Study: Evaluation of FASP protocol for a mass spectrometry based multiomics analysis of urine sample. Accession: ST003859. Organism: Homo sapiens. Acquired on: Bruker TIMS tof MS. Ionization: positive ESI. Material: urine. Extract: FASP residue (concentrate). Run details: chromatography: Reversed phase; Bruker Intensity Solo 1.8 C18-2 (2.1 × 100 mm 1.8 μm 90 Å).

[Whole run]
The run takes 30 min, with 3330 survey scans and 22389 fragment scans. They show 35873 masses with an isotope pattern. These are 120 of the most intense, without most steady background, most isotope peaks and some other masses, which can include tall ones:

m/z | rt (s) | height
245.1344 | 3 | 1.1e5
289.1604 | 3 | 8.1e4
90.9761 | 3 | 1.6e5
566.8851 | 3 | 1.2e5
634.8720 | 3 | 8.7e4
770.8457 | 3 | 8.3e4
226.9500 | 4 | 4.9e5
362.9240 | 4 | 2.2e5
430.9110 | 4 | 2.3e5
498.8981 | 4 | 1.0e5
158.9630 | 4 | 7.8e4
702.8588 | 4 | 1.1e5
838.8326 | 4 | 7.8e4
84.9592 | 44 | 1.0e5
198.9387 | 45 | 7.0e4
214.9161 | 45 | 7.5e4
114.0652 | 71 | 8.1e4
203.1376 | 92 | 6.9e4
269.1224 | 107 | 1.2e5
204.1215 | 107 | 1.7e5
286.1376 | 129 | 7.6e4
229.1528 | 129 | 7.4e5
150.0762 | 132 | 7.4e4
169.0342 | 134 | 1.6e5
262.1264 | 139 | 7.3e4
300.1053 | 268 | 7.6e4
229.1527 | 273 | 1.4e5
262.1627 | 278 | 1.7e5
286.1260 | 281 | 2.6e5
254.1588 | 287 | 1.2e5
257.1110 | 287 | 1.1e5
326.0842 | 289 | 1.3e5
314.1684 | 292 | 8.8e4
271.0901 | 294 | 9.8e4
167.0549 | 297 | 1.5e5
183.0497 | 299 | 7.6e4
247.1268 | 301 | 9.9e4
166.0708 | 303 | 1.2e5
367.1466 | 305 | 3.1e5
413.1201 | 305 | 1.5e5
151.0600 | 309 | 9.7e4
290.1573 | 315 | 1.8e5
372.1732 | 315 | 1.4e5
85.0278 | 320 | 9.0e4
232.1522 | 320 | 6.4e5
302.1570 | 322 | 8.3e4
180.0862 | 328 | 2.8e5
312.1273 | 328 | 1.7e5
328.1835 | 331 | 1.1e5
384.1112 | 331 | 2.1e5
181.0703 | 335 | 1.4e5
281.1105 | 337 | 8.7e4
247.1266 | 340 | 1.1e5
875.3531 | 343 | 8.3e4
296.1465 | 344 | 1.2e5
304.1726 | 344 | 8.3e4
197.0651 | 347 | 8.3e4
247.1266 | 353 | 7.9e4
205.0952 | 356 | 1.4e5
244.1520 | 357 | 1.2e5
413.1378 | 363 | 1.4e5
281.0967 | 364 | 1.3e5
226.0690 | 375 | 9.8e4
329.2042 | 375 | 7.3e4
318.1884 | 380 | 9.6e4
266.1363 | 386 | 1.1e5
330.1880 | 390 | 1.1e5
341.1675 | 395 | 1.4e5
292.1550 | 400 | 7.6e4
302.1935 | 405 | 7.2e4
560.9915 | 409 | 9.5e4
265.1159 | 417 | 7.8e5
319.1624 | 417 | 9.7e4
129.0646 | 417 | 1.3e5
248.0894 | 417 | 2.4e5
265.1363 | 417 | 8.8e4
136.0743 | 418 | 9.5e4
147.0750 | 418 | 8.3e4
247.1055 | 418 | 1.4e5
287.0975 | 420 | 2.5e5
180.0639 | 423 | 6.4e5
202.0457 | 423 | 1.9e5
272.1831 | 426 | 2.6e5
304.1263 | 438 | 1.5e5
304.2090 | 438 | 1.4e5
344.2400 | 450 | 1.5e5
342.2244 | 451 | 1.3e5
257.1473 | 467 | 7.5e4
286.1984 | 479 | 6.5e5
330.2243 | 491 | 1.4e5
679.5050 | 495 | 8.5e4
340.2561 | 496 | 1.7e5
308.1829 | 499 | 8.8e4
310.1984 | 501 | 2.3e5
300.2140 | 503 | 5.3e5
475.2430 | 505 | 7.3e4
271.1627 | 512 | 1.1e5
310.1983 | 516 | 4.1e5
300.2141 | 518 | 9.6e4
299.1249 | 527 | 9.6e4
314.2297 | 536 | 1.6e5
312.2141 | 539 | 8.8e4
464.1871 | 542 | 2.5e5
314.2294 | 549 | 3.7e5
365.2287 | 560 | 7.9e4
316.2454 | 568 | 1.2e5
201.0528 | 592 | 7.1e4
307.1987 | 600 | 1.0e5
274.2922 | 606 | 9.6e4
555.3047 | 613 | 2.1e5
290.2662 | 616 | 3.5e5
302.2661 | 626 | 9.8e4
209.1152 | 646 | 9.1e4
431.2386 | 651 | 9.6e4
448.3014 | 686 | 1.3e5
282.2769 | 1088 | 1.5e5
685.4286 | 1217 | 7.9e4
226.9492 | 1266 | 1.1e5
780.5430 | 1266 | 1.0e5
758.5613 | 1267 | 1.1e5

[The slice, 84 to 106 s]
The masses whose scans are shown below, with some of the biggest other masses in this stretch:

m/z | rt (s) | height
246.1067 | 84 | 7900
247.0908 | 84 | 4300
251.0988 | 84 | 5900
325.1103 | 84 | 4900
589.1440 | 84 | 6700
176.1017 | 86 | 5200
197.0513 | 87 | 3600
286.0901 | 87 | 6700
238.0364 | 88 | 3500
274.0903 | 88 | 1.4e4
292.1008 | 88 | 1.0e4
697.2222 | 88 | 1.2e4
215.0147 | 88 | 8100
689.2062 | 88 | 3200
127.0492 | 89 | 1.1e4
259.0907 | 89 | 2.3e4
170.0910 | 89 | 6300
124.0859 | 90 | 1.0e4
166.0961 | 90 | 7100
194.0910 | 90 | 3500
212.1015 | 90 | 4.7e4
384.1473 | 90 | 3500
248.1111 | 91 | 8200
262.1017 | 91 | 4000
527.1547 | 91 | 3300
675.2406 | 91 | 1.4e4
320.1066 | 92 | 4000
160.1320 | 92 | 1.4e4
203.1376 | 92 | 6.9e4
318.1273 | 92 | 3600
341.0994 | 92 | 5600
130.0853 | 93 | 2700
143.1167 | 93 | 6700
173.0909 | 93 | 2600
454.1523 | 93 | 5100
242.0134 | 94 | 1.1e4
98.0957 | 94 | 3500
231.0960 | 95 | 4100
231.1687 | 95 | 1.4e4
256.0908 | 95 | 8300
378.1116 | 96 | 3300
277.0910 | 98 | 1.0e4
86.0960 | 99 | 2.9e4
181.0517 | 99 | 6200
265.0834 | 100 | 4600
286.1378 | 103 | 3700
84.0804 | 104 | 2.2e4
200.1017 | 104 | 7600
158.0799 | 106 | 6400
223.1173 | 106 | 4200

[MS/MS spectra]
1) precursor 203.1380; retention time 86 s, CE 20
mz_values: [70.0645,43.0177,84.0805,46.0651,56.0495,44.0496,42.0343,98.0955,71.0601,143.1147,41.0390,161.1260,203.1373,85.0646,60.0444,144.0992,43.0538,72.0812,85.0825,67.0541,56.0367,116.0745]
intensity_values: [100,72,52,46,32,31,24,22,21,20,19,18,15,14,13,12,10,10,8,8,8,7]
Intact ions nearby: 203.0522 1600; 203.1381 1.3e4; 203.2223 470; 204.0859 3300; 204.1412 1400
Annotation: Ion C9H19N2O3+, likely [M+H]+ of C9H18N2O3; structure open. Confidence 0.96. Class: Carboxylic acids and derivatives.
Peaks: m/z 41.0390 C3H5+ (C6H14N2O3 lost); m/z 42.0343 C2H4N+ (C7H15NO3 lost); m/z 43.0177 C2H3O+ (C7H16N2O2 lost); m/z 43.0538 C3H7+ (C6H12N2O3 lost); m/z 44.0496 C2H6N+ (C7H13NO3 lost); m/z 46.0651 C2H8N+ (C7H11NO3 lost); m/z 56.0495 C3H6N+ (C6H13NO3 lost); m/z 60.0444 C2H6NO+ (C7H13NO2 lost); m/z 67.0541 C5H7+ (C4H12N2O3 lost); m/z 70.0645 C4H8N+ (C5H11NO3 lost); m/z 71.0601 C3H7N2+ (C6H12O3 lost); m/z 72.0812 C4H10N+ (C5H9NO3 lost); m/z 84.0805 C5H10N+ (C4H9NO3 lost); m/z 85.0646 C5H9O+ (C4H10N2O2 lost); m/z 98.0955 C6H12N+ (C3H7NO3 lost); m/z 203.1373 C9H19N2O3+ precursor
Possible structures for C9H18N2O3 [M+H]+ (probability): N2-acetyl,N6-methyllysine, CNCCCCC(NC(C)=O)C(=O)O 21%; none of these 79%

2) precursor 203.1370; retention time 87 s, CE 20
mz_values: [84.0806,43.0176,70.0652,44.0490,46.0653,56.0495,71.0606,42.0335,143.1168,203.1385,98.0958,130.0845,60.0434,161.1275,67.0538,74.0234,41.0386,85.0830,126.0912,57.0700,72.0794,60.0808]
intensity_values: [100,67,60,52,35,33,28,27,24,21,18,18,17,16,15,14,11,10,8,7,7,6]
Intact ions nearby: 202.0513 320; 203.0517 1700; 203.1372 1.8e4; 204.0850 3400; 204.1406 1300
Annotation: Ion C9H19N2O3+, likely [M+H]+ of C9H18N2O3; structure open. Confidence 0.98.
Peaks: m/z 41.0386 C3H5+ (C6H14N2O3 lost); m/z 42.0335 C2H4N+ (C7H15NO3 lost); m/z 43.0176 C2H3O+ (C7H16N2O2 lost); m/z 44.0490 C2H6N+ (C7H13NO3 lost); m/z 46.0653 C2H8N+ (C7H11NO3 lost); m/z 56.0495 C3H6N+ (C6H13NO3 lost); m/z 57.0700 C4H9+ (C5H10N2O3 lost); m/z 60.0434 C2H6NO+ (C7H13NO2 lost); m/z 60.0808 C3H10N+ (C6H9NO3 lost); m/z 67.0538 C5H7+ (C4H12N2O3 lost); m/z 70.0652 C4H8N+ (C5H11NO3 lost); m/z 71.0606 C3H7N2+ (C6H12O3 lost); m/z 72.0794 C4H10N+ (C5H9NO3 lost); m/z 74.0234 C2H4NO2+ (C7H15NO lost); m/z 84.0806 C5H10N+ (C4H9NO3 lost); m/z 98.0958 C6H12N+ (C3H7NO3 lost); m/z 126.0912 C7H12NO+ (C2H7NO2 lost); m/z 130.0845 C6H12NO2+ (C3H7NO lost); m/z 143.1168 C7H15N2O+ (C2H4O2 lost); m/z 161.1275 C7H17N2O2+ (C2H2O lost); m/z 203.1385 C9H19N2O3+ precursor
Possible structures for C9H18N2O3 [M+H]+ (probability): N2-acetyl,N6-methyllysine, CNCCCCC(NC(C)=O)C(=O)O 21%; none of these 79%

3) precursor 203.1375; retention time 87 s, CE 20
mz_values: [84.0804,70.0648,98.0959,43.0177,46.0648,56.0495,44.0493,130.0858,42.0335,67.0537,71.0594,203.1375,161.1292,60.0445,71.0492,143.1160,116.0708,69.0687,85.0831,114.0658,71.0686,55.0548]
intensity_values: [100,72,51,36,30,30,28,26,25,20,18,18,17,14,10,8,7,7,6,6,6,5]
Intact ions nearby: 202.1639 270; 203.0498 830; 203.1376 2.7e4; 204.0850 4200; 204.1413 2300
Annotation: Ion formula probably C9H19N2O3+. Confidence 0.88.
Peaks: m/z 42.0335 C2H4N+ (C7H15NO3 lost); m/z 43.0177 C2H3O+ (C7H16N2O2 lost); m/z 44.0493 C2H6N+ (C7H13NO3 lost); m/z 46.0648 C2H8N+ (C7H11NO3 lost); m/z 55.0548 C4H7+ (C5H12N2O3 lost); m/z 56.0495 C3H6N+ (C6H13NO3 lost); m/z 60.0445 C2H6NO+ (C7H13NO2 lost); m/z 67.0537 C5H7+ (C4H12N2O3 lost); m/z 69.0687 C5H9+ (C4H10N2O3 lost); m/z 70.0648 C4H8N+ (C5H11NO3 lost); m/z 71.0492 C4H7O+ (C5H12N2O2 lost); m/z 71.0594 C3H7N2+ (C6H12O3 lost); m/z 84.0804 C5H10N+ (C4H9NO3 lost); m/z 98.0959 C6H12N+ (C3H7NO3 lost); m/z 130.0858 C6H12NO2+ (C3H7NO lost); m/z 143.1160 C7H15N2O+ (C2H4O2 lost); m/z 203.1375 C9H19N2O3+ precursor

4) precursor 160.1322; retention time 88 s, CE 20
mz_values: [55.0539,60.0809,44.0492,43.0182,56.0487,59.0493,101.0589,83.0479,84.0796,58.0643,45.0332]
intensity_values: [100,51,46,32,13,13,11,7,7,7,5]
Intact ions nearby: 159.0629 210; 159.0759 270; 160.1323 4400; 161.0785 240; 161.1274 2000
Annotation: Composition C8H18NO2+; not identified further. Confidence 1.00.
Peaks: m/z 43.0182 C2H3O+ (C6H15NO lost); m/z 44.0492 C2H6N+ (C6H12O2 lost); m/z 45.0332 C2H5O+ (C6H13NO lost); m/z 55.0539 C4H7+ (C4H11NO2 lost); m/z 56.0487 C3H6N+ (C5H12O2 lost); m/z 58.0643 C3H8N+ (C5H10O2 lost); m/z 59.0493 C3H7O+ (C5H11NO lost); m/z 60.0809 C3H10N+ (C5H8O2 lost); m/z 83.0479 C5H7O+; m/z 84.0796 C5H10N+ (C3H8O2 lost); m/z 101.0589 C5H9O2+ (C3H9N lost)

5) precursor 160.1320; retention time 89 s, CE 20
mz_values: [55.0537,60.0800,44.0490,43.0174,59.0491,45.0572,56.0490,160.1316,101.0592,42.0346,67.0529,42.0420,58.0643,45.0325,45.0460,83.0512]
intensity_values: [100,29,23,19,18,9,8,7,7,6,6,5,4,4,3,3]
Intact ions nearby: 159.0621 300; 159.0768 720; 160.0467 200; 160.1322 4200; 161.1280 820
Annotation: Composition C8H18NO2+; not identified further. Confidence 1.00.
Peaks: m/z 43.0174 C2H3O+ (C6H15NO lost); m/z 44.0490 C2H6N+ (C6H12O2 lost); m/z 55.0537 C4H7+ (C4H11NO2 lost); m/z 56.0490 C3H6N+ (C5H12O2 lost); m/z 59.0491 C3H7O+ (C5H11NO lost); m/z 60.0800 C3H10N+ (C5H8O2 lost); m/z 67.0529 C5H7+; m/z 101.0592 C5H9O2+ (C3H9N lost); m/z 160.1316 C8H18NO2+ precursor

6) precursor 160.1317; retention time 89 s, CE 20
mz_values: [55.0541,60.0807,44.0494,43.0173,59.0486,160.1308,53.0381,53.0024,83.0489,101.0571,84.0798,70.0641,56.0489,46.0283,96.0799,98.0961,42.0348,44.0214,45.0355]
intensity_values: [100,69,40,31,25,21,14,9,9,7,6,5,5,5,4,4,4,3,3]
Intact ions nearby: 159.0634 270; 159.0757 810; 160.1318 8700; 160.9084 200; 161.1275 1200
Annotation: Composition C8H18NO2+; not identified further. Confidence 1.00.
Peaks: m/z 43.0173 C2H3O+ (C6H15NO lost); m/z 44.0494 C2H6N+ (C6H12O2 lost); m/z 46.0283 CH4NO+ (C7H14O lost); m/z 53.0024 C3HO+; m/z 53.0381 C4H5+; m/z 55.0541 C4H7+ (C4H11NO2 lost); m/z 56.0489 C3H6N+ (C5H12O2 lost); m/z 59.0486 C3H7O+ (C5H11NO lost); m/z 60.0807 C3H10N+ (C5H8O2 lost); m/z 70.0641 C4H8N+ (C4H10O2 lost); m/z 83.0489 C5H7O+; m/z 84.0798 C5H10N+ (C3H8O2 lost); m/z 160.1308 C8H18NO2+ precursor

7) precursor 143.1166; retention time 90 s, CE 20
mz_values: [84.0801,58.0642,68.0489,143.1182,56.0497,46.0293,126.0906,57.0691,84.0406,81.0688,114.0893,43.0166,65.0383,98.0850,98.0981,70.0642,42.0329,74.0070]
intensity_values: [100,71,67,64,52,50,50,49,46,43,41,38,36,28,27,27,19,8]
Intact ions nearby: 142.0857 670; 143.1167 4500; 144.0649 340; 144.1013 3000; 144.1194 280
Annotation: Elutes with scan 2, which has this ion among its fragments, so it may be a piece broken off in the ion source. Without that clue: Ion formula probably C7H15N2O+. Confidence 0.88.
Peaks: m/z 42.0329 C2H4N+ (C5H11NO lost); m/z 43.0166 C2H3O+ (C5H12N2 lost); m/z 46.0293 CH4NO+ (C6H11N lost); m/z 56.0497 C3H6N+ (C4H9NO lost); m/z 57.0691 C4H9+ (C3H6N2O lost); m/z 58.0642 C3H8N+ (C4H7NO lost); m/z 65.0383 C5H5+; m/z 68.0489 C4H6N+ (C3H9NO lost); m/z 70.0642 C4H8N+ (C3H7NO lost); m/z 81.0688 C6H9+ (CH6N2O lost); m/z 84.0801 C5H10N+ (C2H5NO lost); m/z 126.0906 C7H12NO+ (NH3 lost); m/z 143.1182 C7H15N2O+ precursor

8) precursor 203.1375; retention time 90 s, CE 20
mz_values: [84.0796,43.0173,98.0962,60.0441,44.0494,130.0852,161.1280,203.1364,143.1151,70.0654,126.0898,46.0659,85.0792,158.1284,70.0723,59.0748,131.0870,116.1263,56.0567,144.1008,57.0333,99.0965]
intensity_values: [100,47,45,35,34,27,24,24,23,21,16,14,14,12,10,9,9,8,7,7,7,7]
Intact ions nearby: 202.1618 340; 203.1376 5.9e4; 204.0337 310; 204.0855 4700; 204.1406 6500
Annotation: Ion formula probably C9H19N2O3+. Confidence 0.81. Class: Carboxylic acids and derivatives.
Peaks: m/z 43.0173 C2H3O+ (C7H16N2O2 lost); m/z 44.0494 C2H6N+ (C7H13NO3 lost); m/z 57.0333 C3H5O+ (C6H14N2O2 lost); m/z 60.0441 C2H6NO+ (C7H13NO2 lost); m/z 70.0654 C4H8N+ (C5H11NO3 lost); m/z 84.0796 C5H10N+ (C4H9NO3 lost); m/z 98.0962 C6H12N+ (C3H7NO3 lost); m/z 126.0898 C7H12NO+ (C2H7NO2 lost); m/z 130.0852 C6H12NO2+ (C3H7NO lost); m/z 144.1008 C7H14NO2+ (C2H5NO lost); m/z 161.1280 C7H17N2O2+ (C2H2O lost); m/z 203.1364 C9H19N2O3+ precursor
Possible structures for C9H18N2O3 [M+H]+ (probability): N2-acetyl,N6-methyllysine, CNCCCCC(NC(C)=O)C(=O)O 38%; N(alpha)-acetyl-lysine methyl ester, COC(=O)C(CCCCN)NC(C)=O 9%; none of these 53%

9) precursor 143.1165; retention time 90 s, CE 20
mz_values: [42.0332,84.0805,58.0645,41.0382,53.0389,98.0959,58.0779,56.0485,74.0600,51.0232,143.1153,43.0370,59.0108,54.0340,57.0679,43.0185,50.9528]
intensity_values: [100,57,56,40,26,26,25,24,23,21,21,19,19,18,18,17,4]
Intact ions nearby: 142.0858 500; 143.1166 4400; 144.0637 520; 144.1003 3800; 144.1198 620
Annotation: Elutes with scan 2, which has this ion among its fragments, so it may be a piece formed before the scan. Without that clue: Composition C7H15N2O+; not identified further. Confidence 0.99. Class: Carboxylic acids and derivatives.
Peaks: m/z 41.0382 C3H5+ (C4H10N2O lost); m/z 42.0332 C2H4N+ (C5H11NO lost); m/z 43.0185 C2H3O+ (C5H12N2 lost); m/z 51.0232 C4H3+; m/z 53.0389 C4H5+ (C3H10N2O lost); m/z 54.0340 C3H4N+ (C4H11NO lost); m/z 56.0485 C3H6N+ (C4H9NO lost); m/z 58.0645 C3H8N+ (C4H7NO lost); m/z 74.0600 C3H8NO+ (C4H7N lost); m/z 84.0805 C5H10N+ (C2H5NO lost); m/z 98.0959 C6H12N+ (CH3NO lost); m/z 143.1153 C7H15N2O+ precursor
Possible structures for C7H16N2O2 [M+H-H2O]+ (probability): N-Methyllysine, CNCCCCC(N)C(=O)O 13%; none of these 87%

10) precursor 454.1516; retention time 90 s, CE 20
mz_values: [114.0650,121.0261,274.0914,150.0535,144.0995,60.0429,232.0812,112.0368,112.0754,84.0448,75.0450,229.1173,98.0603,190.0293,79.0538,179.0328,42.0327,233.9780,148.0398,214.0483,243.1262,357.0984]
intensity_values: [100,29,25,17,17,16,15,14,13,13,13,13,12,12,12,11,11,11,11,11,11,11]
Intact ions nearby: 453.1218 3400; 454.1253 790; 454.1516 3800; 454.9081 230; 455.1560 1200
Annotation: Ion formula probably C17H28NO13+. A better scan would help confirm this.

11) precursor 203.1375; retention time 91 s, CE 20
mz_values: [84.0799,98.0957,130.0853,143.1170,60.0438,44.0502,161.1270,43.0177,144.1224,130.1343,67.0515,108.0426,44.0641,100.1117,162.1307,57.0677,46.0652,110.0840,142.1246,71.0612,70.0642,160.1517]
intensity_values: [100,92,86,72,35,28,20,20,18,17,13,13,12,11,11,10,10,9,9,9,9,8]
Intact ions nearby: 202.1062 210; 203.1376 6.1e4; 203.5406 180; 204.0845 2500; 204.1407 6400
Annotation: Composition C9H19N2O3+; not identified further. Confidence 1.00. Class: Carboxylic acids and derivatives.
Peaks: m/z 43.0177 C2H3O+ (C7H16N2O2 lost); m/z 46.0652 C2H8N+ (C7H11NO3 lost); m/z 60.0438 C2H6NO+ (C7H13NO2 lost); m/z 70.0642 C4H8N+ (C5H11NO3 lost); m/z 84.0799 C5H10N+ (C4H9NO3 lost); m/z 98.0957 C6H12N+ (C3H7NO3 lost); m/z 100.1117 C6H14N+ (C3H5NO3 lost); m/z 130.0853 C6H12NO2+ (C3H7NO lost); m/z 143.1170 C7H15N2O+ (C2H4O2 lost); m/z 161.1270 C7H17N2O2+ (C2H2O lost)

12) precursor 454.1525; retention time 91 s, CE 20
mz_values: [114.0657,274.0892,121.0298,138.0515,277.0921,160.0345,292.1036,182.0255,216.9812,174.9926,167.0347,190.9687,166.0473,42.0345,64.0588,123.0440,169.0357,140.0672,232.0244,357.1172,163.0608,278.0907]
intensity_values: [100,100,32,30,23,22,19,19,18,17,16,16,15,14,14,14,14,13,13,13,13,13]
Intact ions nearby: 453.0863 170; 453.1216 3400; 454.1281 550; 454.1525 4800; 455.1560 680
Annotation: Ion formula probably C17H28NO13+. A better scan would help confirm this.

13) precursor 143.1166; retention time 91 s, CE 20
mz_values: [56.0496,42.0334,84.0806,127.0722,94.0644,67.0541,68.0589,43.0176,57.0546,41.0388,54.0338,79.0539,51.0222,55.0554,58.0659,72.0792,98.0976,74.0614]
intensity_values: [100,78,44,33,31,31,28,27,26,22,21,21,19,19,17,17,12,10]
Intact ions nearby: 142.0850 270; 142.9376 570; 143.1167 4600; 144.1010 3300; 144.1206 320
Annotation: Elutes with scan 2, which has this ion among its fragments, so it may be a piece formed before the scan. From this scan alone: Ion formula probably C7H15N2O+. Confidence 0.90.
Peaks: m/z 41.0388 C3H5+ (C4H10N2O lost); m/z 42.0334 C2H4N+ (C5H11NO lost); m/z 43.0176 C2H3O+ (C5H12N2 lost); m/z 51.0222 C4H3+; m/z 54.0338 C3H4N+ (C4H11NO lost); m/z 56.0496 C3H6N+ (C4H9NO lost); m/z 67.0541 C5H7+ (C2H8N2O lost); m/z 79.0539 C6H7+; m/z 84.0806 C5H10N+ (C2H5NO lost); m/z 94.0644 C6H8N+

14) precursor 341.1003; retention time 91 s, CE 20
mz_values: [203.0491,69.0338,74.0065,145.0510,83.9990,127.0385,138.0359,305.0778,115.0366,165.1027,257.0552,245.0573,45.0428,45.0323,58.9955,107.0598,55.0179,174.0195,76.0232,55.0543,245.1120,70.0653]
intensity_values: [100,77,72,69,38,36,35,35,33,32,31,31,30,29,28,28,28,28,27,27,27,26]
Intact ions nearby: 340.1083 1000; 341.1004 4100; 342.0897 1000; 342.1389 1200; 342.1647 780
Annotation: Fragments with one fitting formula: 127.0385 C6H7O3+, 107.0598 C6H7N2+, 55.0543 C4H7+, 55.0179 C3H3O+.

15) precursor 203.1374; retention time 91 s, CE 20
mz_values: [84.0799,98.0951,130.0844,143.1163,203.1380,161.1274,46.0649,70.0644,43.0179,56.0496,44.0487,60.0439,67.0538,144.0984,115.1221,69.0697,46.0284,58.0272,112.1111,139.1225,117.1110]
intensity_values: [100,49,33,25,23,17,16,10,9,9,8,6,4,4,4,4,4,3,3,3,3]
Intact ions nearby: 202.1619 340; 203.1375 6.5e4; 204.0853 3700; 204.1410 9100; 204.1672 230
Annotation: Composition C9H19N2O3+; not identified further. Confidence 1.00.
Peaks: m/z 43.0179 C2H3O+ (C7H16N2O2 lost); m/z 44.0487 C2H6N+ (C7H13NO3 lost); m/z 46.0649 C2H8N+ (C7H11NO3 lost); m/z 56.0496 C3H6N+ (C6H13NO3 lost); m/z 60.0439 C2H6NO+ (C7H13NO2 lost); m/z 67.0538 C5H7+ (C4H12N2O3 lost); m/z 70.0644 C4H8N+ (C5H11NO3 lost); m/z 84.0799 C5H10N+ (C4H9NO3 lost); m/z 98.0951 C6H12N+ (C3H7NO3 lost); m/z 130.0844 C6H12NO2+ (C3H7NO lost); m/z 143.1163 C7H15N2O+ (C2H4O2 lost); m/z 161.1274 C7H17N2O2+ (C2H2O lost); m/z 203.1380 C9H19N2O3+ precursor

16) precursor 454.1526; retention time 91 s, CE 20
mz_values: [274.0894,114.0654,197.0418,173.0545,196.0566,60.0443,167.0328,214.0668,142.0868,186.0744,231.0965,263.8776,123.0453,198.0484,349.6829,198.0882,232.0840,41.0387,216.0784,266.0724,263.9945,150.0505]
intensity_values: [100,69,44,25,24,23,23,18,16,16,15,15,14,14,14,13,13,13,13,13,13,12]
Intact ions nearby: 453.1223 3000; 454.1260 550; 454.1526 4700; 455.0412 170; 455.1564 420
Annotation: Ion formula probably C17H28NO13+. A better scan would help confirm this.

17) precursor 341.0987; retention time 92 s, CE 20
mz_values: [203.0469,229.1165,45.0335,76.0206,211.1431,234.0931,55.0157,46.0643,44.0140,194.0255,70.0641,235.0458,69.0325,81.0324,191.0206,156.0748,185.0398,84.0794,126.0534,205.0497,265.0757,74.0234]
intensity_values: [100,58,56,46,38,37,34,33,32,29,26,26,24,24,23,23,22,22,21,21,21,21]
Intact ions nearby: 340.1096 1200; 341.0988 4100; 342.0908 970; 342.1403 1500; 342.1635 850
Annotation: Fragments with one fitting formula: 74.0234 C2H4NO2+, 70.0641 C4H8N+, 69.0325 C4H5O+, 46.0643 C2H8N+, 45.0335 C2H5O+.

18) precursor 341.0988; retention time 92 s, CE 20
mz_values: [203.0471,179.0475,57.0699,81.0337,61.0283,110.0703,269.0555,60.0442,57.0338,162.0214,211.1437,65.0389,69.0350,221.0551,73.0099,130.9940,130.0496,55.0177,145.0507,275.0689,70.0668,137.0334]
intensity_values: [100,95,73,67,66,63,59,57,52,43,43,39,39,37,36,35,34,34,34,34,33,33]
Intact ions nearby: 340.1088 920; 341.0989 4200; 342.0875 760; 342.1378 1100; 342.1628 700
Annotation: Neutral losses: C6H10O5 to 179.0475. Fragments with one fitting formula: 110.0703 C5H8N3+, 61.0283 C2H5O2+, 60.0442 C2H6NO+, 57.0699 C4H9+, 55.0177 C3H3O+.

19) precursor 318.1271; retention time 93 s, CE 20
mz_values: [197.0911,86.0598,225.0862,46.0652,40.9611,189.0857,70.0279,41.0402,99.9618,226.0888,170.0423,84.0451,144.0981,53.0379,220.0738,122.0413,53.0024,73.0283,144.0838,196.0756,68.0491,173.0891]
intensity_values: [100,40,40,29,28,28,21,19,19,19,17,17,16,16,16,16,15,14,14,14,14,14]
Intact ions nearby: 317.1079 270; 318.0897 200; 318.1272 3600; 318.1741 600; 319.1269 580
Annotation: Neutral losses: C5H7NO3 to 189.0857. Fragments with one fitting formula: 86.0598 C4H8NO+, 73.0283 C3H5O2+, 70.0279 C3H4NO+, 68.0491 C4H6N+, 53.0379 C4H5+, 46.0652 C2H8N+.

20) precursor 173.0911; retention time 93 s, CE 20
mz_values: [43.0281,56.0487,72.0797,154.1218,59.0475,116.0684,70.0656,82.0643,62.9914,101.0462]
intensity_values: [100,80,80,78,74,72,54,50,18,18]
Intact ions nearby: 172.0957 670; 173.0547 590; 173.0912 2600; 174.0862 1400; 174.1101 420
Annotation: Fragments with one fitting formula: 82.0643 C5H8N+, 72.0797 C4H10N+, 56.0487 C3H6N+.

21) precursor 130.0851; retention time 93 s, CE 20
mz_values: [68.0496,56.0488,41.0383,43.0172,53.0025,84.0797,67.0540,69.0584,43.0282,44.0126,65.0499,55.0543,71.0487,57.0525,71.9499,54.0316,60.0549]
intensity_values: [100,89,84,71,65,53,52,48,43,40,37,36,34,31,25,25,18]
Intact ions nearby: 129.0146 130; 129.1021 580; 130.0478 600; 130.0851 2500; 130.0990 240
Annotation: Elutes with scan 2, whose fragments include this mass, so it may be a piece broken off in the ion source. From this scan alone: Composition C6H12NO2+; not identified further. May be an in-source fragment. Confidence 1.00.
Peaks: m/z 41.0383 C3H5+ (C3H7NO2 lost); m/z 43.0172 C2H3O+ (C4H9NO lost); m/z 44.0126 CH2NO+ (C5H10O lost); m/z 53.0025 C3HO+; m/z 55.0543 C4H7+ (C2H5NO2 lost); m/z 56.0488 C3H6N+ (C3H6O2 lost); m/z 67.0540 C5H7+ (CH5NO2 lost); m/z 68.0496 C4H6N+ (C2H6O2 lost); m/z 71.0487 C4H7O+ (C2H5NO lost); m/z 84.0797 C5H10N+ (CH2O2 lost)

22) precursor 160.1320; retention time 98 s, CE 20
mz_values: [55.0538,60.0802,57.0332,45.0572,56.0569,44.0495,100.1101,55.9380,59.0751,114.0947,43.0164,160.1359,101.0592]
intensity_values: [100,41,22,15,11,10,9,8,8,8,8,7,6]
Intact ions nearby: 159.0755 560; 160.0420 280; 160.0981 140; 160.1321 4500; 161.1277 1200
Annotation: Composition C8H18NO2+; not identified further. Confidence 1.00.
Peaks: m/z 44.0495 C2H6N+ (C6H12O2 lost); m/z 55.0538 C4H7+ (C4H11NO2 lost); m/z 57.0332 C3H5O+ (C5H13NO lost); m/z 60.0802 C3H10N+ (C5H8O2 lost); m/z 101.0592 C5H9O2+ (C3H9N lost)

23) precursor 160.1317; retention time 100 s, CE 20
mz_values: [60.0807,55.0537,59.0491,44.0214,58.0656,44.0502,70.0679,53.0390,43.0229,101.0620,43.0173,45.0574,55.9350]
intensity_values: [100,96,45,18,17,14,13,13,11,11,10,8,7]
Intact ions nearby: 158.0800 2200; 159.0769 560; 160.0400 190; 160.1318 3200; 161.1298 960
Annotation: Composition C8H18NO2+; not identified further. Confidence 1.00.
Peaks: m/z 43.0173 C2H3O+ (C6H15NO lost); m/z 53.0390 C4H5+; m/z 55.0537 C4H7+ (C4H11NO2 lost); m/z 58.0656 C3H8N+ (C5H10O2 lost); m/z 59.0491 C3H7O+ (C5H11NO lost); m/z 60.0807 C3H10N+ (C5H8O2 lost)

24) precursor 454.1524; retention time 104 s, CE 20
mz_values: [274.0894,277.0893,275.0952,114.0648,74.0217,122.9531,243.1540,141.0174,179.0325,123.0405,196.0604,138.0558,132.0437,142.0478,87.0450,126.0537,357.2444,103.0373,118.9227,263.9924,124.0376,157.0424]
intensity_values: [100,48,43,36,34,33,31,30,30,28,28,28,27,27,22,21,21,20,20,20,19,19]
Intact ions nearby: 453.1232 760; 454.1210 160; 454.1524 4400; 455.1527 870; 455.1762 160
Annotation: Ion formula probably C17H28NO13+. A better scan would help confirm this.

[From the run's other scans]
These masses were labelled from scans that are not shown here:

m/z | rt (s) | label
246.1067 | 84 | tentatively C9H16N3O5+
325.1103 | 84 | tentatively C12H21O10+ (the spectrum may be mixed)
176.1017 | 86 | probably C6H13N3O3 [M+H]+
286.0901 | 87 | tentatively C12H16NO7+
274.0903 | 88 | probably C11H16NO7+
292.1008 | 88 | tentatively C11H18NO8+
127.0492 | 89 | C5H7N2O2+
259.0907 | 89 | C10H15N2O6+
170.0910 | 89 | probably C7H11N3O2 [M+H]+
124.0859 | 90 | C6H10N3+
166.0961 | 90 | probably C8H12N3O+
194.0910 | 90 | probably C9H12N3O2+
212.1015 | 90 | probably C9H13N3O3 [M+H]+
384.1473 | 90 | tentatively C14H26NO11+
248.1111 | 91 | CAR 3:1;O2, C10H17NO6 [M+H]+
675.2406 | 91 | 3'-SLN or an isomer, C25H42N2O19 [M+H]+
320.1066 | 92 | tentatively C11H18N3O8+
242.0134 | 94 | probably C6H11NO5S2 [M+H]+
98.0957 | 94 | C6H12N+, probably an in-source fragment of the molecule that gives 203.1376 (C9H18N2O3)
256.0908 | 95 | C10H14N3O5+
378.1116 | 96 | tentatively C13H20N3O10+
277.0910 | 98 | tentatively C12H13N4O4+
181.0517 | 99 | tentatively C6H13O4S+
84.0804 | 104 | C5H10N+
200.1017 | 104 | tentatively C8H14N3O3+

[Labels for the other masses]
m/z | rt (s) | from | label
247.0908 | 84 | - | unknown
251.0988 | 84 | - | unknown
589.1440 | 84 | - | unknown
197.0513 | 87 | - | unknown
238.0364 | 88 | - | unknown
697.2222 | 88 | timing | probably [M+Na]+ of the molecule that gives 675.2406 (3'-SLN or an isomer)
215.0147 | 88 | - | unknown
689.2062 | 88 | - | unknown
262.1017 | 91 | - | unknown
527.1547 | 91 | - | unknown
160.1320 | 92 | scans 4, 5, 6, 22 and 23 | C8H18NO2+
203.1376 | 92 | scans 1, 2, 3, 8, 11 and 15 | probably C9H18N2O3 [M+H]+
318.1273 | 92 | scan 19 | unknown
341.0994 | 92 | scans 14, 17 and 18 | unknown
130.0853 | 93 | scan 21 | C6H12NO2+
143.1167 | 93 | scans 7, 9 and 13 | tentatively C7H15N2O+
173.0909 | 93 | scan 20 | unknown
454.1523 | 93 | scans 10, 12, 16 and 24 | tentatively C17H28NO13+
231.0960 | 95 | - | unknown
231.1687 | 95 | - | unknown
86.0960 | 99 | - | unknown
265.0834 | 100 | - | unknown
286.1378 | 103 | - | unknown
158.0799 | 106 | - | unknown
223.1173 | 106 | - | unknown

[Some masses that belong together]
- At 91 s, 2 masses probably come from one molecule, 3'-SLN or an isomer (C25H42N2O19): 675.2406 [M+H]+ and 697.2222 [M+Na]+.
- At 92 s, 2 masses probably come from one molecule, C9H18N2O3: 203.1376 [M+H]+ and 98.0957 fragment.